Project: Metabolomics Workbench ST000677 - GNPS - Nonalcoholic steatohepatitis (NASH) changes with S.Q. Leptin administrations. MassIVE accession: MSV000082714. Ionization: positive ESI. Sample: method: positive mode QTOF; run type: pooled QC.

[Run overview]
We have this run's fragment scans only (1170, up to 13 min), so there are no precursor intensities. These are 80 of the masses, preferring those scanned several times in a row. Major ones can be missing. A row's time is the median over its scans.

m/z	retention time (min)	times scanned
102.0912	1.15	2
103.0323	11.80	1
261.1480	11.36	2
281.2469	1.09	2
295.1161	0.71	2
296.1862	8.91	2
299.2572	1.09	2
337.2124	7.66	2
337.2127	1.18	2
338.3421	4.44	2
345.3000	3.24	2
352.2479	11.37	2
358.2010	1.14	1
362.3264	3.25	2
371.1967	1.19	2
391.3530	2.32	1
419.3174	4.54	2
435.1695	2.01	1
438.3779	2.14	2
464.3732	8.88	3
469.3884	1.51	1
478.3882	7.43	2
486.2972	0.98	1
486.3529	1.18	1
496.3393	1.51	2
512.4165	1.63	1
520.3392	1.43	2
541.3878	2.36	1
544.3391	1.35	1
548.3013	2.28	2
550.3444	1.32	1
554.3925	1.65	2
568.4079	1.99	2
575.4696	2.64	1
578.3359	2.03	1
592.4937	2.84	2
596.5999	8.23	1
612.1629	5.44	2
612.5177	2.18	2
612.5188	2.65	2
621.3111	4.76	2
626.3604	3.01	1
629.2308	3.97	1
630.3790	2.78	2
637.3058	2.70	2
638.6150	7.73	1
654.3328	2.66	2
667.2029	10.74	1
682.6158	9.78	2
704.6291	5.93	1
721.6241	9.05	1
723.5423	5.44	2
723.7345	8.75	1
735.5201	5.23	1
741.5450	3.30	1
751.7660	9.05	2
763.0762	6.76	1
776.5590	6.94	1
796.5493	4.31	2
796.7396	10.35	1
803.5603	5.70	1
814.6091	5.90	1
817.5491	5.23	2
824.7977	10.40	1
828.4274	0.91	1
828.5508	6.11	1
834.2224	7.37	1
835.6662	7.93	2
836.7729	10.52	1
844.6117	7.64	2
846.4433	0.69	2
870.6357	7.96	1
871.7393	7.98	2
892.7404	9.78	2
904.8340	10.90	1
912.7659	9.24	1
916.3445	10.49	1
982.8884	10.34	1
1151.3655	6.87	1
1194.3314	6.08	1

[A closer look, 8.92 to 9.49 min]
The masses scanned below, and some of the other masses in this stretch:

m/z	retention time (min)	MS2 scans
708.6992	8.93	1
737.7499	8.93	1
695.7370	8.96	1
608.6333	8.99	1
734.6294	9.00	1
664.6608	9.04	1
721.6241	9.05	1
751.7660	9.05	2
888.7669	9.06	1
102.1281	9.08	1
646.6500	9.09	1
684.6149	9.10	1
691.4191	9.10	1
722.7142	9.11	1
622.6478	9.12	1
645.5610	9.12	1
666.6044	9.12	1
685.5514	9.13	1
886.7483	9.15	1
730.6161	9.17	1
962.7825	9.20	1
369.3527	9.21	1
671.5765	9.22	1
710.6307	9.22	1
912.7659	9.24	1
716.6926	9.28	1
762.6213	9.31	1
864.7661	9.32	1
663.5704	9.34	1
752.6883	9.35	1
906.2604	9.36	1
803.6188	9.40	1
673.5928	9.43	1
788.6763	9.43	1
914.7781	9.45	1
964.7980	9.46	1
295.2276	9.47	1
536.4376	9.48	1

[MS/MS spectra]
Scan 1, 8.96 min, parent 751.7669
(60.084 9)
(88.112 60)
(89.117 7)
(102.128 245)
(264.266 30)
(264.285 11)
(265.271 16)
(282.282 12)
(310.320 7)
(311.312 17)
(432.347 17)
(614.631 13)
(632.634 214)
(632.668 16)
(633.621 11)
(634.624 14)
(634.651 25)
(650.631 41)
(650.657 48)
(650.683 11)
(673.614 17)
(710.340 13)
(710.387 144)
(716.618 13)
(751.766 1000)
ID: Small ions: 102.128 C6H16N+, 88.112 C5H14N+. No formula scored well. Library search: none.

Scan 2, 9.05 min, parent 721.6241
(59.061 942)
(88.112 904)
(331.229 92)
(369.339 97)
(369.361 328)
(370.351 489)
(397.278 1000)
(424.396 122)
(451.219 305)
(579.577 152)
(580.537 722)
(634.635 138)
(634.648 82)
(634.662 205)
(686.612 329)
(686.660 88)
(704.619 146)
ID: Small ions: 88.112 C5H14N+, 59.061 C2H7N2+. No formula scored well. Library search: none.

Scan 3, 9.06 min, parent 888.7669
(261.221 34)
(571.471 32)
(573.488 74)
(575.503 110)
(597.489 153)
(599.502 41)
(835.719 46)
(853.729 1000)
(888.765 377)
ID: Likely formula C55H98O7 ([M+NH4]+, ion C55H102NO7+). Estimated probability 0.99.
Fragment ions: 573.488 C37H65O4+; 575.503 C37H67O4+; 599.502 C39H67O4+; 835.719 C55H95O5+ (2 H2O + NH3 lost); 853.729 C55H97O6+ (H2O + NH3 lost); 888.765 precursor

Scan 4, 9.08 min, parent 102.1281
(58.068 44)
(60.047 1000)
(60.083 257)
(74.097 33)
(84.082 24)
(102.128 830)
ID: Tentative composition C6H16N+. Some main peaks are unassigned, so the spectrum may be mixed.

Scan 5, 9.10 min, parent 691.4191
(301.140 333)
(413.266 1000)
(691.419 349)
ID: Tentative composition C40H60NaO8+. Estimated probability 0.65.
Fragment ions: 301.140 C16H22NaO4+; 691.419 precursor

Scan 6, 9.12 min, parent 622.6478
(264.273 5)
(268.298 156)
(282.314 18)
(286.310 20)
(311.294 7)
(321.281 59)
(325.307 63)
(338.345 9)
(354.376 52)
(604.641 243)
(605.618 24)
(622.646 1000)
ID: Tentative composition C41H84NO2+. This scan alone may not settle the call. Estimated probability 0.64.
Fragment ions: 268.298 C18H38N+; 286.310 C18H40NO+; 604.641 C41H82NO+ (H2O lost); 622.646 precursor

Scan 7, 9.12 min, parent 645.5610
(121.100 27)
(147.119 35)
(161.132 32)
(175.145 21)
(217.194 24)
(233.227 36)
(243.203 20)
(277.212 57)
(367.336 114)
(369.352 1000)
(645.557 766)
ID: Tentatively the lipid CE 18:4 (C45H72O2, [M+H]+). Estimated probability 0.59.
Fragment ions: 367.336 C27H43+; 369.352 C27H45+; 645.557 precursor

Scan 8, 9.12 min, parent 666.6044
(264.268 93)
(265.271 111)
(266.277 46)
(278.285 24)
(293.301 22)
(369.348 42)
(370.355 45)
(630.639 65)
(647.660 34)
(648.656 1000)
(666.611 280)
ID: The ion is C41H80NO5+. This ion alone may not settle the call. Some main peaks are unassigned, so the spectrum may be mixed.

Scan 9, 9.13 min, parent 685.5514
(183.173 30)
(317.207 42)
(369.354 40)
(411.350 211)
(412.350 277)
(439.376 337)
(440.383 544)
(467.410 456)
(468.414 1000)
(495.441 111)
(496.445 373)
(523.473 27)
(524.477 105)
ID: Tentative composition C45H74NaO3+. This ion alone may not settle the call. Some main peaks are unassigned, so the spectrum may be mixed.

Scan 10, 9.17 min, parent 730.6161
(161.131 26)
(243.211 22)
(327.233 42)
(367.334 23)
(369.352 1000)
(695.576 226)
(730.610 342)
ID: Likely the lipid CE 22:6;O (C49H76O3, [M+NH4]+). Estimated probability 0.85.
Fragment ions: 327.233 C22H31O2+; 369.352 C27H45+; 695.576 C49H75O2+ (H2O + NH3 lost); 730.610 precursor

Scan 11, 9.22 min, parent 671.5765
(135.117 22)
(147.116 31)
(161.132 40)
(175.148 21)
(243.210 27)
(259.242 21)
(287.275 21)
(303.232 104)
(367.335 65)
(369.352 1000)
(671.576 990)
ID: Likely the lipid CE 20:5 (C47H74O2, [M+H]+). Estimated probability 0.75.
Fragment ions: 303.232 C20H31O2+; 367.335 C27H43+; 369.352 C27H45+; 671.576 precursor

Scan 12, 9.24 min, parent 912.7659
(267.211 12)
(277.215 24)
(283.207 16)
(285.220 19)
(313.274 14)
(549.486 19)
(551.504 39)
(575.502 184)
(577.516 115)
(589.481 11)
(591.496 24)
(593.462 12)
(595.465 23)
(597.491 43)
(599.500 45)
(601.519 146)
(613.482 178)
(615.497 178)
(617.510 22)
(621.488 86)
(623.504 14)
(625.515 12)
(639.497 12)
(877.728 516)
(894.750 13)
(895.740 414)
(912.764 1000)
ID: Tentative composition C57H102NO7+.
Fragment ions: 277.215 C18H29O2+; 551.504 C35H67O4+; 575.502 C37H67O4+; 577.516 C37H69O4+; 591.496 C37H67O5+; 597.491 C39H65O4+; 599.500 C39H67O4+; 601.519 C39H69O4+; 613.482 C39H65O5+; 615.497 C39H67O5+; 617.510 C39H69O5+; 877.728 C57H97O6+ (H2O + NH3 lost); 895.740 C57H99O7+ (NH3 lost); 912.764 precursor

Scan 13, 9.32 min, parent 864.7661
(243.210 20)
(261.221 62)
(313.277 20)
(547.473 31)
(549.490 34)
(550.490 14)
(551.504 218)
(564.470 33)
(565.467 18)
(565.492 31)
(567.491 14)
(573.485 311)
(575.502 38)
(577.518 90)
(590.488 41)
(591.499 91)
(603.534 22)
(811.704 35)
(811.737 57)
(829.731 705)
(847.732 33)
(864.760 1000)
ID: Likely formula C53H98O7 ([M+NH4]+, ion C53H102NO7+). Estimated probability 0.80. Class: Glycerolipids.
Fragment ions: 261.221 C18H29O+; 547.473 C35H63O4+; 549.490 C35H65O4+; 551.504 C35H67O4+; 575.502 C37H67O4+; 577.518 C37H69O4+; 591.499 C37H67O5+; 811.737 C50H99O7+ (C3H3N lost); 829.731 C53H97O6+ (H2O + NH3 lost); 864.760 precursor

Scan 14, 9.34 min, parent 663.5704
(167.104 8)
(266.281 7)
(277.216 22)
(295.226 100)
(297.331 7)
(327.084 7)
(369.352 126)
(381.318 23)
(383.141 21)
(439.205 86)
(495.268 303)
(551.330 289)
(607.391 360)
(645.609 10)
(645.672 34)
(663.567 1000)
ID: Likely formula C45H74O3 ([M+H]+, ion C45H75O3+).

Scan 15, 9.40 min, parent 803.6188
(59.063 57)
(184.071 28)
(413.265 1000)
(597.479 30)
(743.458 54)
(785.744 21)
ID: Tentative composition C50H84NaO6+.
Fragment ions: 413.265 C24H38NaO4+

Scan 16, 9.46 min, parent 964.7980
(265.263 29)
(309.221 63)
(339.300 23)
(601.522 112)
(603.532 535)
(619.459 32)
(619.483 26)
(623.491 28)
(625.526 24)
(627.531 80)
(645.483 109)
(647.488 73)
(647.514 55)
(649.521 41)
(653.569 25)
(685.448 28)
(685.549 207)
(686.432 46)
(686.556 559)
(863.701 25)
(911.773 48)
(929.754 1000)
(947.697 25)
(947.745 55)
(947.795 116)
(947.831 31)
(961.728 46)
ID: Tentative composition C61H106NO7+.
Fragment ions: 309.221 C22H29O+; 601.522 C42H67NO+•; 603.532 C39H71O4+; 627.531 C41H71O4+; 647.488 C39H67O7+; 649.521 C43H69O4+; 911.773 C58H103O7+ (C3H3N lost); 929.754 C61H101O6+ (H2O + NH3 lost); 947.795 C61H105NO6+•

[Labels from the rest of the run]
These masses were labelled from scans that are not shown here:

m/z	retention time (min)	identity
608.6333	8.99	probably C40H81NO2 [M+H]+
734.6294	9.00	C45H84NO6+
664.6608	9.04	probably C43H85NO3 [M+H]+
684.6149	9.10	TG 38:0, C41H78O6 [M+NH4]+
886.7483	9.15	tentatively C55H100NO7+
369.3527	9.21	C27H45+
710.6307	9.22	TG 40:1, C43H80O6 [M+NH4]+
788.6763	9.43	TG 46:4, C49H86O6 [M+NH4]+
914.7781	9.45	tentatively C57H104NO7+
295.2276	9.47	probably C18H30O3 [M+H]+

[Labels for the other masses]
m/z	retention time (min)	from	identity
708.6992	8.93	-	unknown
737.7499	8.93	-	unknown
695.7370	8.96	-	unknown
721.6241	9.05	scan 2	unknown
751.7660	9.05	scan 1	unknown
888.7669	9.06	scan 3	probably C55H98O7 [M+NH4]+
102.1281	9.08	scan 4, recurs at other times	tentatively C6H16N+ (the spectrum may be mixed) (perhaps background, or a peak's tail)
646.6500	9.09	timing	probably [M+H-H2O]+ of the molecule that gives 664.6608 (C43H85NO3)
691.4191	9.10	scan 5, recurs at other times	tentatively C40H60NaO8+ (perhaps background, or a peak's tail)
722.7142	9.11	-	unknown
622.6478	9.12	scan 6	tentatively C41H84NO2+
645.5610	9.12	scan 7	tentatively CE 18:4, C45H72O2 [M+H]+
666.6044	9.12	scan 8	probably C41H80NO5+ (the spectrum may be mixed)
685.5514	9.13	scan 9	tentatively C45H74NaO3+ (the spectrum may be mixed)
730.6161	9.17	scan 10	likely CE 22:6;O, C49H76O3 [M+NH4]+
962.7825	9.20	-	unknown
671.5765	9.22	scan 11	likely CE 20:5, C47H74O2 [M+H]+
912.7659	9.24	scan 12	tentatively C57H102NO7+
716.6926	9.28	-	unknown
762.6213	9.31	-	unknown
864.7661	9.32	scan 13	probably C53H98O7 [M+NH4]+
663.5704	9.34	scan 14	probably C45H74O3 [M+H]+
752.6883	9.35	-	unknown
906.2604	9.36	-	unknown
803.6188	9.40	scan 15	tentatively C50H84NaO6+
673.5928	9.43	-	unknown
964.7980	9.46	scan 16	tentatively C61H106NO7+
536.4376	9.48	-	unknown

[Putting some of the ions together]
- At 9.04 min, 2 masses probably come from one molecule, C43H85NO3: 664.6608 [M+H]+ and 646.6500 [M+H-H2O]+.